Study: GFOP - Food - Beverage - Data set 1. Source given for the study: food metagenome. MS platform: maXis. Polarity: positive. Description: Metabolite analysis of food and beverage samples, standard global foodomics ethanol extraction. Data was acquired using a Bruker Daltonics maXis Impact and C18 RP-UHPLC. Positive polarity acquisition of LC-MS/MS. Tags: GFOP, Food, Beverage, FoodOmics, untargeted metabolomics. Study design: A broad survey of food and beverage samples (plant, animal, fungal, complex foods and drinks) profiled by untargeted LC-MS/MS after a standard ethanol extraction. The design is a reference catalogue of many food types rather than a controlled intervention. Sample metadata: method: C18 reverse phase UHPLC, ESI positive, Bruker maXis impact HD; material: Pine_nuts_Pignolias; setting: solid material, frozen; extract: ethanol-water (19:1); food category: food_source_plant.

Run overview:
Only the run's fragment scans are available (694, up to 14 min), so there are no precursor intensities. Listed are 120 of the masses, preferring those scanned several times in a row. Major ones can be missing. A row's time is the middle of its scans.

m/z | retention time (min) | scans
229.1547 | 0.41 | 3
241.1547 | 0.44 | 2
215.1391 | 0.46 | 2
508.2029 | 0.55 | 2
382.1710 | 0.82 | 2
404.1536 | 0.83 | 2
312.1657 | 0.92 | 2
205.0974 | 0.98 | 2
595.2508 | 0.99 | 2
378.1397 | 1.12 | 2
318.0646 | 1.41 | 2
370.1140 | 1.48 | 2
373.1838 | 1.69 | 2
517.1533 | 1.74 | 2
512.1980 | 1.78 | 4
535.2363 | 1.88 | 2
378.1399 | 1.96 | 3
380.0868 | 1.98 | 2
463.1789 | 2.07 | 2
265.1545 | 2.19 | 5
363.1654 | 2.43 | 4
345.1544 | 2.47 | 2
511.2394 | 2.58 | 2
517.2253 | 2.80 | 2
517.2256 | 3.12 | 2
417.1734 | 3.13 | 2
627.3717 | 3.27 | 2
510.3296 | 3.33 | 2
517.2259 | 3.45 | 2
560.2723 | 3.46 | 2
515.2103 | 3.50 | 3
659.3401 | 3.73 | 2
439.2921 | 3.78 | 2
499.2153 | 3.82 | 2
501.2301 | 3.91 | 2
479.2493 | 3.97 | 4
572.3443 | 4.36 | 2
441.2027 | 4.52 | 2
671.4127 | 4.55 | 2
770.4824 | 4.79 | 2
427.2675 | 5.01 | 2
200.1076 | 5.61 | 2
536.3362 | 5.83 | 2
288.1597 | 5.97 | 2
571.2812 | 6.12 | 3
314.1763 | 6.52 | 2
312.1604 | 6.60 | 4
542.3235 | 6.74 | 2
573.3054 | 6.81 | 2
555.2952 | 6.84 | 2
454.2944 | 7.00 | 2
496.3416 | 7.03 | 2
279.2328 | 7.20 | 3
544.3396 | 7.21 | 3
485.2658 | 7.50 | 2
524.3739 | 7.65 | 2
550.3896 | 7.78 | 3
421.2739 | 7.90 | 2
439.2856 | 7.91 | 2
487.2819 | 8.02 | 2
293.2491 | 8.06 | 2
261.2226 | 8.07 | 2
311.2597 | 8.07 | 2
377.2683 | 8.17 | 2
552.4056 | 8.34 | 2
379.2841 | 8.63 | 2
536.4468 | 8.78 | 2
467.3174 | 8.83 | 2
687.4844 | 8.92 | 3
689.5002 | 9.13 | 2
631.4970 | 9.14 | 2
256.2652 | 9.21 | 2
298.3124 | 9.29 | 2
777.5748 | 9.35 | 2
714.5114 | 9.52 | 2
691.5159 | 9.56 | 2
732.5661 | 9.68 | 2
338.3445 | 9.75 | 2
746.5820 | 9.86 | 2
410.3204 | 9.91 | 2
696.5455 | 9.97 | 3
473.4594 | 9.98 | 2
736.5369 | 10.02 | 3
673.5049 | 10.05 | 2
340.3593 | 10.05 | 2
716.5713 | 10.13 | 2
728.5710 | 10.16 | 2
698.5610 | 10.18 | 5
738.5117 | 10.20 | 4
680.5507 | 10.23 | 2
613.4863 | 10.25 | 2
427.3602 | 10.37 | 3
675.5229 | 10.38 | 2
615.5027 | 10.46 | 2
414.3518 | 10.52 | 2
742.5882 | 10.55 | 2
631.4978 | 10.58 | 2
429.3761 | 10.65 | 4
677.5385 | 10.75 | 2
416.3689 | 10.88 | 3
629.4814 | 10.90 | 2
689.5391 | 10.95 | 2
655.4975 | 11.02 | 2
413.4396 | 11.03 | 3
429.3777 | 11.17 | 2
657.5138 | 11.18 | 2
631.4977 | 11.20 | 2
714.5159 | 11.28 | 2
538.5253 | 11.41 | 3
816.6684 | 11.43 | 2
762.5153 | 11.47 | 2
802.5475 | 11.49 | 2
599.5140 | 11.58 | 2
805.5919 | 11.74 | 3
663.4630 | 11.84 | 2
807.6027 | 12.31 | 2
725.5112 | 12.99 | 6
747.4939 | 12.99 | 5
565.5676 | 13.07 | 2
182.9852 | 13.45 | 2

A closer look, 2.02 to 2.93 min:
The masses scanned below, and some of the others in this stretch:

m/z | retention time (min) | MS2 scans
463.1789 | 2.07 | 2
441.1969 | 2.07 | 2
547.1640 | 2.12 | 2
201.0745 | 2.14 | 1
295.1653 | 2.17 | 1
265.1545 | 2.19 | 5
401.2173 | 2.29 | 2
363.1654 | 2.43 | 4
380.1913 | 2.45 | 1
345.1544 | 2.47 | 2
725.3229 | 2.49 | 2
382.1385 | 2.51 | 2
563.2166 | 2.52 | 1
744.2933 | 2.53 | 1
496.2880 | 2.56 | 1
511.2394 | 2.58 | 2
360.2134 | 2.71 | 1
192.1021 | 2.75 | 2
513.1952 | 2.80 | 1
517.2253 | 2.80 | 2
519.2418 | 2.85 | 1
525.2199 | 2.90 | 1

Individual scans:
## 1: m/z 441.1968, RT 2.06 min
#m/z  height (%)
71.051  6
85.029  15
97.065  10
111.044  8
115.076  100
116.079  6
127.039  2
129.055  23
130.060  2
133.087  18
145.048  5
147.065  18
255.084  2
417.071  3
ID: C18H33O12+; most likely C18H32O12 as [M+H]+. No structure assigned.
Fragment ions:
- 71.051: C4H7O+
- 85.029: C4H5O2+
- 97.065: C6H9O+
- 111.044: C6H7O2+
- 115.076: C6H11O2+
- 129.055: C6H9O3+
- 133.087: C6H13O3+
- 147.065: C6H11O4+

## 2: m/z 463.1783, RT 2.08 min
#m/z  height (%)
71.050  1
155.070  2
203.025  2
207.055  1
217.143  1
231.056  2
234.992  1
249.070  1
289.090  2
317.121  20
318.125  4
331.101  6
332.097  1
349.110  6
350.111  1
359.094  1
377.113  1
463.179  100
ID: Comes out with scan 1, and together they fit one molecule, C18H32O12, as [M+H]+ there and [M+Na]+ here. The ion is then C18H32NaO12+.
Candidates for C18H32O12 [M+Na]+, with the chance of each:
- CC(C)CC(OC1OC(COC2OC(C)C(O)C(O)C2O)C(O)C(O)C1O)C(=O)O (in silico) (0.12)
- CCC(C)C(OC1OC(COC2OC(C)C(O)C(O)C2O)C(O)C(O)C1O)C(=O)O (in silico) (0.03)
- other (0.85)
Fragment ions:
- 155.070: C8H11O3+
- 317.121: C12H22NaO8+
- 331.101: C12H20NaO9+
- 349.110: C12H22NaO10+
- 359.094: C13H20NaO10+
- 463.179: precursor

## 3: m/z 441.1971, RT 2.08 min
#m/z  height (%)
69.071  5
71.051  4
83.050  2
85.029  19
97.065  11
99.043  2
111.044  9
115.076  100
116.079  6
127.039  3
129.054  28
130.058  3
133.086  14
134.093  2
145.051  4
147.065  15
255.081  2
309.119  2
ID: C18H33O12+; most likely C18H32O12 as [M+H]+. No structure assigned.
Fragment ions:
- 85.029: C4H5O2+
- 97.065: C6H9O+
- 111.044: C6H7O2+
- 115.076: C6H11O2+
- 129.054: C6H9O3+
- 133.086: C6H13O3+
- 147.065: C6H11O4+

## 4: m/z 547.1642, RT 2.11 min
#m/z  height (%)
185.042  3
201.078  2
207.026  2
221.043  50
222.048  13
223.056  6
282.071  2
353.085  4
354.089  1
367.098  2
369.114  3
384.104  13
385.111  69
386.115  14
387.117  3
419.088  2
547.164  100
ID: C21H32NaO15+; most likely C21H32O15 as [M+Na]+. No structure assigned. Class: Organooxygen compounds.
Candidates for C21H32O15 [M+Na]+, with the chance of each:
- COc1cc(OC2OC(CO)C(O)C(O)C2O)c(OC)c(OC)c1OC1OC(CO)C(O)C(O)C1O (in silico) (0.05)
- COc1cc(OC)c(OC2OC(CO)C(O)C(O)C2O)c(OC)c1OC1OC(CO)C(O)C(O)C1O (in silico) (0.05)
- COc1cc(OC2OC(CO)C(O)C(O)C2O)c(OC2OC(CO)C(O)C(O)C2O)c(OC)c1OC (in silico) (0.03)
- other (0.87)
Fragment ions:
- 185.042: C6H10NaO5+
- 221.043: C9H10NaO5+
- 353.085: C14H18NaO9+
- 369.114: C15H22NaO9+
- 384.104: C15H21NaO10+•
- 385.111: C15H22NaO10+
- 547.164: precursor

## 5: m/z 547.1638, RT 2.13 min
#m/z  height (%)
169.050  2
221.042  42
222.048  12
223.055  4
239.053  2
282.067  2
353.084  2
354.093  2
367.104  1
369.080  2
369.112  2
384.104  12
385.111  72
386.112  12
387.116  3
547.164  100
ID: C21H32NaO15+; most likely C21H32O15 as [M+Na]+. No structure assigned. Class: Organooxygen compounds.
Candidates for C21H32O15 [M+Na]+, with the chance of each:
- COc1cc(OC2OC(CO)C(O)C(O)C2O)c(OC)c(OC)c1OC1OC(CO)C(O)C(O)C1O (in silico) (0.05)
- COc1cc(OC)c(OC2OC(CO)C(O)C(O)C2O)c(OC)c1OC1OC(CO)C(O)C(O)C1O (in silico) (0.05)
- COc1cc(OC2OC(CO)C(O)C(O)C2O)c(OC2OC(CO)C(O)C(O)C2O)c(OC)c1OC (in silico) (0.03)
- other (0.87)
Fragment ions:
- 221.042: C9H10NaO5+
- 384.104: C15H21NaO10+•
- 385.111: C15H22NaO10+
- 547.164: precursor

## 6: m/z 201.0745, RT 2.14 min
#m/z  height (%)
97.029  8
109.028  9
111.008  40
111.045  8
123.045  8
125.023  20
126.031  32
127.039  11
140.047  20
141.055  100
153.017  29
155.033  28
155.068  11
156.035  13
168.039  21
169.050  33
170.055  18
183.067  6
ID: C9H13O5+; most likely C9H12O5 as [M+H]+. No structure assigned.
Candidates for C9H12O5 [M+H]+, with the chance of each:
- 3,4,6-trimethoxybenzene-1,2-diol, COc1cc(OC)c(OC)c(O)c1O (0.08)
- 2,3,5-trimethoxybenzene-1,4-diol, COc1cc(O)c(OC)c(OC)c1O (0.06)
- COC1=CC(=O)C=C(OC)C1(O)OC (in silico) (0.05)
- other (0.81)
Fragment ions:
- 97.029: C5H5O2+
- 109.028: C6H5O2+
- 111.008: C5H3O3+
- 111.045: C6H7O2+
- 123.045: C7H7O2+
- 125.023: C6H5O3+
- 126.031: C6H6O3+•
- 127.039: C6H7O3+
- 140.047: C7H8O3+•
- 141.055: C7H9O3+
- 155.033: C7H7O4+
- 169.050: C8H9O4+
- 183.067: C9H11O4+

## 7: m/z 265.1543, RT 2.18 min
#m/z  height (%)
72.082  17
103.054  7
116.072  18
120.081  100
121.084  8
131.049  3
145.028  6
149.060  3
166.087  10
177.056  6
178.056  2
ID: C14H21N2O3+; most likely C14H20N2O3 as [M+H]+. No structure assigned.
Candidates for C14H20N2O3 [M+H]+, with the chance of each:
- Valylphenylalanine, CC(C)C(N)C(=O)NC(Cc1ccccc1)C(=O)O (0.10)
- other (0.90)
Fragment ions:
- 72.082: C4H10N+
- 103.054: C8H7+
- 116.072: C5H10NO2+
- 120.081: C8H10N+
- 145.028: C9H5O2+
- 166.087: C9H12NO2+
- 177.056: C10H9O3+

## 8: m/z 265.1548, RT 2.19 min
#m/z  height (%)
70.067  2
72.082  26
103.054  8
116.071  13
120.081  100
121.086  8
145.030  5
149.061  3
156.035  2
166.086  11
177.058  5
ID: C14H21N2O3+; most likely C14H20N2O3 as [M+H]+. No structure assigned. Class: Carboxylic acids and derivatives.
Candidates for C14H20N2O3 [M+H]+, with the chance of each:
- Valylphenylalanine, CC(C)C(N)C(=O)NC(Cc1ccccc1)C(=O)O (0.10)
- other (0.90)
Fragment ions:
- 72.082: C4H10N+
- 103.054: C8H7+
- 116.071: C5H10NO2+
- 120.081: C8H10N+
- 145.030: C9H5O2+
- 166.086: C9H12NO2+

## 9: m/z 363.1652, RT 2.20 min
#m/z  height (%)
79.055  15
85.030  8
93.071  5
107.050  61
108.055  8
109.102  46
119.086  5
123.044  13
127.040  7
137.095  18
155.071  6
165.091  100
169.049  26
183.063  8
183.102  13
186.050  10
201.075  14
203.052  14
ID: C16H27O9+; most likely C16H26O9 as [M+H]+. No structure assigned.
Fragment ions:
- 79.055: C6H7+
- 93.071: C7H9+
- 107.050: C7H7O+
- 109.102: C8H13+
- 119.086: C9H11+
- 123.044: C7H7O2+
- 127.040: C6H7O3+
- 137.095: C9H13O+
- 155.071: C8H11O3+
- 165.091: C10H13O2+
- 169.049: C8H9O4+
- 183.102: C10H15O3+

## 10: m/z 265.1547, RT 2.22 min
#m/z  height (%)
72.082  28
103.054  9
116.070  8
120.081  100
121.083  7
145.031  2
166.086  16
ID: C14H21N2O3+; most likely C14H20N2O3 as [M+H]+. No structure assigned. Class: Carboxylic acids and derivatives.
Candidates for C14H20N2O3 [M+H]+, with the chance of each:
- Valylphenylalanine, CC(C)C(N)C(=O)NC(Cc1ccccc1)C(=O)O (0.10)
- other (0.90)
Fragment ions:
- 72.082: C4H10N+
- 103.054: C8H7+
- 116.070: C5H10NO2+
- 120.081: C8H10N+
- 166.086: C9H12NO2+

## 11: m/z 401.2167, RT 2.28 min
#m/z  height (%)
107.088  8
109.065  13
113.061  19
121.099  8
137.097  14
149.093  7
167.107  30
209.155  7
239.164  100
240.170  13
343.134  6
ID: C20H33O8+; most likely C20H32O8 as [M+H]+. No structure assigned.
Fragment ions:
- 109.065: C7H9O+
- 113.061: C6H9O2+
- 137.097: C9H13O+
- 167.107: C10H15O2+
- 209.155: C13H21O2+
- 239.164: C14H23O3+

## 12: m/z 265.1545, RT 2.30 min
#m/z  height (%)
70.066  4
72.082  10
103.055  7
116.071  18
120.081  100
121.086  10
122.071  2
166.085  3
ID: [M+H]+ of C14H20N2O3; probably Phenylalanylvaline, CC(C)C(NC(=O)C(N)Cc1ccccc1)C(=O)O or a near isomer. Class: Carboxylic acids and derivatives.
Fragment ions:
- 103.055: C8H7+
- 116.071: C5H10NO2+
- 120.081: C8H10N+

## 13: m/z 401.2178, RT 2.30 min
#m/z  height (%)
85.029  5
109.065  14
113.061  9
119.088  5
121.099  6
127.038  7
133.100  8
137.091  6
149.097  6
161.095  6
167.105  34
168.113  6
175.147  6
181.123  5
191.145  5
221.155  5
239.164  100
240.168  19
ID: Mass differences fit C6H10O5 to 239.164. Small ions: 85.029 C4H5O2+.

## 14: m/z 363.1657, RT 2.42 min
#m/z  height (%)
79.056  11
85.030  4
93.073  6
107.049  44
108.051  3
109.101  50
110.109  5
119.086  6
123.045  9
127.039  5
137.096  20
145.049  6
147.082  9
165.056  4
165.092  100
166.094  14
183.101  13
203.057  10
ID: C16H27O9+; most likely C16H26O9 as [M+H]+. No structure assigned.
Fragment ions:
- 79.056: C6H7+
- 85.030: C4H5O2+
- 107.049: C7H7O+
- 109.101: C8H13+
- 119.086: C9H11+
- 123.045: C7H7O2+
- 127.039: C6H7O3+
- 137.096: C9H13O+
- 145.049: C6H9O4+
- 147.082: C10H11O+
- 165.092: C10H13O2+
- 183.101: C10H15O3+
- 203.057: C8H11O6+

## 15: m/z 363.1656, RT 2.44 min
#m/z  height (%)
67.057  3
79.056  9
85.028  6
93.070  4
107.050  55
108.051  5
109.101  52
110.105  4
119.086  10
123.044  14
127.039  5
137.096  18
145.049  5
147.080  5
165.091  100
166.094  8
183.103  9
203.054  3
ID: C16H27O9+; most likely C16H26O9 as [M+H]+. No structure assigned.
Fragment ions:
- 85.028: C4H5O2+
- 93.070: C7H9+
- 107.050: C7H7O+
- 109.101: C8H13+
- 119.086: C9H11+
- 123.044: C7H7O2+
- 127.039: C6H7O3+
- 137.096: C9H13O+
- 147.080: C10H11O+
- 165.091: C10H13O2+
- 183.103: C10H15O3+

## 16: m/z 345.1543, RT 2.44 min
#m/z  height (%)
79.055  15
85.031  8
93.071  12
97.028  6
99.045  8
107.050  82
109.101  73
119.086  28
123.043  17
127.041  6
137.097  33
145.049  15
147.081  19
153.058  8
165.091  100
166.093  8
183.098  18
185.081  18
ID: This mass peaks at the same time as that of scan 9, and together they fit one molecule, C16H26O9, as [M+H]+ there and [M+H-H2O]+ here. That would make the ion C16H25O8+.
Fragment ions:
- 79.055: C6H7+
- 93.071: C7H9+
- 97.028: C5H5O2+
- 99.045: C5H7O2+
- 107.050: C7H7O+
- 109.101: C8H13+
- 119.086: C9H11+
- 123.043: C7H7O2+
- 137.097: C9H13O+
- 145.049: C6H9O4+
- 147.081: C10H11O+
- 165.091: C10H13O2+
- 185.081: C9H13O4+

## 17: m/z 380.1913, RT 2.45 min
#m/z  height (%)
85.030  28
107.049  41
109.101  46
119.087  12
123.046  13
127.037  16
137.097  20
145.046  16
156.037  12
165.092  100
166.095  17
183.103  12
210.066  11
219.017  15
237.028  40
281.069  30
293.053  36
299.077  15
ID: This mass peaks at the same time as that of scan 9, and the two masses fit one molecule, C16H26O9, as [M+H]+ there and [M+NH4]+ here. The ion is then C16H30NO9+.
Fragment ions:
- 85.030: C4H5O2+
- 107.049: C7H7O+
- 109.101: C8H13+
- 137.097: C9H13O+
- 165.092: C10H13O2+
- 183.103: C10H15O3+

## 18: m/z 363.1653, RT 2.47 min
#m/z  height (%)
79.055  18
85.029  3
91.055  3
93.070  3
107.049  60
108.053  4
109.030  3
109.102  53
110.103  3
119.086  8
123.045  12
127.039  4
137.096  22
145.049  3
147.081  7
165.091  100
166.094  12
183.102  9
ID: C16H27O9+; most likely C16H26O9 as [M+H]+. No structure assigned.
Fragment ions:
- 79.055: C6H7+
- 107.049: C7H7O+
- 109.102: C8H13+
- 119.086: C9H11+
- 123.045: C7H7O2+
- 127.039: C6H7O3+
- 137.096: C9H13O+
- 147.081: C10H11O+
- 165.091: C10H13O2+
- 183.102: C10H15O3+

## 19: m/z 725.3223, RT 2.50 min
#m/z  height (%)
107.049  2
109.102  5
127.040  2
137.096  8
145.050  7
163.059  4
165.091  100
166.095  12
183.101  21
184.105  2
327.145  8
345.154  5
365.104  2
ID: This mass peaks at the same time as that of scan 9, and together they fit one molecule, C16H26O9, as [M+H]+ there and [2M+H]+ here. From this scan alone: Unknown.

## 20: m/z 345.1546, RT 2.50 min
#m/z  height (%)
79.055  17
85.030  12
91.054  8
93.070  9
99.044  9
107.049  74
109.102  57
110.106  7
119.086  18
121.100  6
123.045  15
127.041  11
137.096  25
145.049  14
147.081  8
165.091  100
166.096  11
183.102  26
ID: This mass peaks at the same time as that of scan 9, and together they fit one molecule, C16H26O9, as [M+H]+ there and [M+H-H2O]+ here. The ion is then C16H25O8+.
Fragment ions:
- 79.055: C6H7+
- 85.030: C4H5O2+
- 91.054: C7H7+
- 93.070: C7H9+
- 99.044: C5H7O2+
- 107.049: C7H7O+
- 109.102: C8H13+
- 119.086: C9H11+
- 123.045: C7H7O2+
- 137.096: C9H13O+
- 145.049: C6H9O4+
- 147.081: C10H11O+
- 165.091: C10H13O2+
- 183.102: C10H15O3+

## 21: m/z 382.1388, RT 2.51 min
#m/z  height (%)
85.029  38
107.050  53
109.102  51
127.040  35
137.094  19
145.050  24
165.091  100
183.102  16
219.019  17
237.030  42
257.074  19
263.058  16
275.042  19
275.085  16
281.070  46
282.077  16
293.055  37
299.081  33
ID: Small ions: 109.102 C8H13+, 85.029 C4H5O2+.

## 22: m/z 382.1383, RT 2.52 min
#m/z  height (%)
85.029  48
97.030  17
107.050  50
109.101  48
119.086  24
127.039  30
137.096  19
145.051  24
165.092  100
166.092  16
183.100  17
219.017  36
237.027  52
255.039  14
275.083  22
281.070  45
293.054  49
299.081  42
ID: Small ions: 119.086 C9H11+, 107.050 C7H7O+, 85.029 C4H5O2+. Candidate ion formulas, none certain: C13H25N3O8P+ 0.17.

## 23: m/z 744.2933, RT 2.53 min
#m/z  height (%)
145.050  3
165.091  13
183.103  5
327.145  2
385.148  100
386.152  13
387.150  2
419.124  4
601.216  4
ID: Best ion formula, uncertain: C30H50NO20+.
Fragment ions:
- 165.091: C10H13O2+
- 183.103: C10H15O3+

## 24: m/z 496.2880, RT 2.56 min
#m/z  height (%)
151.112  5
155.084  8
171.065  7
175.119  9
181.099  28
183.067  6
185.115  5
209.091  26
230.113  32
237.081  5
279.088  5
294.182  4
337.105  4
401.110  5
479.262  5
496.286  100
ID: C22H38N7O6+; most likely C22H37N7O6 as [M+H]+. No structure assigned.
Fragment ions:
- 151.112: C10H15O+
- 175.119: C6H15N4O2+
- 181.099: C9H13N2O2+
- 185.115: C6H13N6O+
- 230.113: C9H16N3O4+
- 279.088: C14H15O6+
- 294.182: C15H24N3O3+
- 337.105: C13H15N5O6+•
- 479.262: C22H35N6O6+
- 496.286: precursor

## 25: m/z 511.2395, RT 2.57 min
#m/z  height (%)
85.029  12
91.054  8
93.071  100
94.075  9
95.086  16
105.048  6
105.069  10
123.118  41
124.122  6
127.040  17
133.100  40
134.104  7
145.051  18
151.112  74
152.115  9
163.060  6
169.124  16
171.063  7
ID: Ion formula C22H39O13+; adduct and structure open.
Fragment ions:
- 85.029: C4H5O2+
- 91.054: C7H7+
- 93.071: C7H9+
- 95.086: C7H11+
- 105.069: C8H9+
- 123.118: C9H15+
- 127.040: C6H7O3+
- 133.100: C10H13+
- 151.112: C10H15O+
- 163.060: C6H11O5+
- 169.124: C10H17O2+

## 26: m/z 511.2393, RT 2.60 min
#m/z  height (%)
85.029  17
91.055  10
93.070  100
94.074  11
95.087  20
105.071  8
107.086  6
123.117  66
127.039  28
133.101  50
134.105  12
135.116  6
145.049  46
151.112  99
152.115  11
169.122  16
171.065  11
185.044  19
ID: Ion formula C22H39O13+; adduct and structure open.
Fragment ions:
- 85.029: C4H5O2+
- 91.055: C7H7+
- 93.070: C7H9+
- 105.071: C8H9+
- 107.086: C8H11+
- 123.117: C9H15+
- 127.039: C6H7O3+
- 133.101: C10H13+
- 135.116: C10H15+
- 145.049: C6H9O4+
- 151.112: C10H15O+
- 169.122: C10H17O2+
- 171.065: C8H11O4+
- 185.044: C8H9O5+

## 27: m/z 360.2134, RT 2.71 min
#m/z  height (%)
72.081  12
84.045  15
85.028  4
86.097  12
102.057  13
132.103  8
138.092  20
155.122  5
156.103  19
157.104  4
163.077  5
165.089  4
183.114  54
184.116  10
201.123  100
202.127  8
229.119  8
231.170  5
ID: Tentatively Glu-Val-Leu, CC(C)CC(NC(=O)C(NC(=O)C(N)CCC(=O)O)C(C)C)C(=O)O or a related isomer (C16H29N3O6, [M+H]+).
Candidates for C16H29N3O6 [M+H]+, with the chance of each:
- Glu-Val-Leu, CC(C)CC(NC(=O)C(NC(=O)C(N)CCC(=O)O)C(C)C)C(=O)O (0.32)
- Glu-Val-Ile, CCC(C)C(NC(=O)C(NC(=O)C(N)CCC(=O)O)C(C)C)C(=O)O (0.11)
- other (0.57)
Fragment ions:
- 72.081: C4H10N+
- 84.045: C4H6NO+
- 86.097: C5H12N+
- 132.103: C6H14NO2+
- 138.092: C8H12NO+
- 156.103: C8H14NO2+
- 163.077: C10H11O2+
- 183.114: C9H15N2O2+
- 201.123: C9H17N2O3+
- 229.119: C10H17N2O4+
- 231.170: C11H23N2O3+

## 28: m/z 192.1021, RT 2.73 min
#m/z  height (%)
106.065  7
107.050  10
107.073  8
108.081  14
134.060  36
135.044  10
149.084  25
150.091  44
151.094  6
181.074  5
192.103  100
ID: Ion formula C11H14NO2+; adduct and structure open. Class: Pyridines and derivatives.
Fragment ions:
- 106.065: C7H8N+
- 107.050: C7H7O+
- 107.073: C7H9N+•
- 108.081: C7H10N+
- 134.060: C8H8NO+
- 135.044: C8H7O2+
- 149.084: C9H11NO+•
- 150.091: C9H12NO+
- 192.103: precursor

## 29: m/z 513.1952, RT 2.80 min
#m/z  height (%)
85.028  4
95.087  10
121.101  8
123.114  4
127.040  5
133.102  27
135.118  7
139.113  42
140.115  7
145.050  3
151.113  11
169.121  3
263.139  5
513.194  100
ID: Small ions: 151.113 C10H15O+, 139.113 C9H15O+, 135.118 C10H15+, 133.102 C10H13+, 121.101 C9H13+, 95.087 C7H11+. Candidate ion formulas, none certain: C22H34NaO12+ 0.39.

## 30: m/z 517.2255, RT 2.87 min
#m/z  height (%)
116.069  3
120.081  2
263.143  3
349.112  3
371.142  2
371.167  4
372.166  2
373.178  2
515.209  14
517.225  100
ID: Mass differences fit C6H10O4 to 371.167. Small ions: 120.081 C8H10N+.

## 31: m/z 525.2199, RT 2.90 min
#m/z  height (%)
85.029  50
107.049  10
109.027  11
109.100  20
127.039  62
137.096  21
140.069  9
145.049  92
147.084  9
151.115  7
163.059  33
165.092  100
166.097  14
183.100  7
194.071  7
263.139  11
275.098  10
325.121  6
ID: Best ion formula, uncertain: C22H37O14+.
Fragment ions:
- 85.029: C4H5O2+
- 107.049: C7H7O+
- 127.039: C6H7O3+
- 137.096: C9H13O+
- 145.049: C6H9O4+
- 163.059: C6H11O5+
- 165.092: C10H13O2+
- 275.098: C8H19O10+

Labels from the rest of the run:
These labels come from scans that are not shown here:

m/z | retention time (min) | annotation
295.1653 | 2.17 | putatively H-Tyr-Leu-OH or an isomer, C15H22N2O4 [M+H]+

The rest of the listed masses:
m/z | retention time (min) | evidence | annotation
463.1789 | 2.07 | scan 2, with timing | probably [M+Na]+ of the molecule that gives 441.1969 (C18H32O12)
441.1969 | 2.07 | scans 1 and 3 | probably C18H32O12 [M+H]+
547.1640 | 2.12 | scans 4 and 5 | probably C21H32O15 [M+Na]+
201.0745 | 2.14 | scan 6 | probably C9H12O5 [M+H]+
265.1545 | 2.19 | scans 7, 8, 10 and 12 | likely Phenylalanylvaline or an isomer, C14H20N2O3 [M+H]+
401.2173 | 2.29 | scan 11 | probably C20H32O8 [M+H]+
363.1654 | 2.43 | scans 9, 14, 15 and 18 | probably C16H26O9 [M+H]+
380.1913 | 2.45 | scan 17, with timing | probably [M+NH4]+ of the molecule that gives 363.1654 (C16H26O9)
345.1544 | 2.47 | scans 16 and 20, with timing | probably [M+H-H2O]+ of the molecule that gives 363.1654 (C16H26O9)
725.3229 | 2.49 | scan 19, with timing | probably [2M+H]+ of the molecule that gives 363.1654 (C16H26O9)
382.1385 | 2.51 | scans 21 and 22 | unlabelled
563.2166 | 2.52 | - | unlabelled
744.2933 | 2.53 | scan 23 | tentatively C30H50NO20+
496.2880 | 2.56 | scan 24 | probably C22H37N7O6 [M+H]+
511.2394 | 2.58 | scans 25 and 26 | C22H39O13+
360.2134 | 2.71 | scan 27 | tentatively Glu-Val-Leu or an isomer, C16H29N3O6 [M+H]+
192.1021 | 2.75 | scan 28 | C11H14NO2+
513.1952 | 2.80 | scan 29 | unlabelled
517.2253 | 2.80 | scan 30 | unlabelled
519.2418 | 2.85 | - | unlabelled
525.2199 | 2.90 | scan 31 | tentatively C22H37O14+

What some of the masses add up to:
- At 2.07 min, 2 masses probably come from one molecule, C18H32O12: 441.1969 [M+H]+ and 463.1789 [M+Na]+.
- At 2.43 min, 4 masses probably come from one molecule, C16H26O9: 363.1654 [M+H]+, 380.1913 [M+NH4]+, 345.1544 [M+H-H2O]+ and 725.3229 [2M+H]+.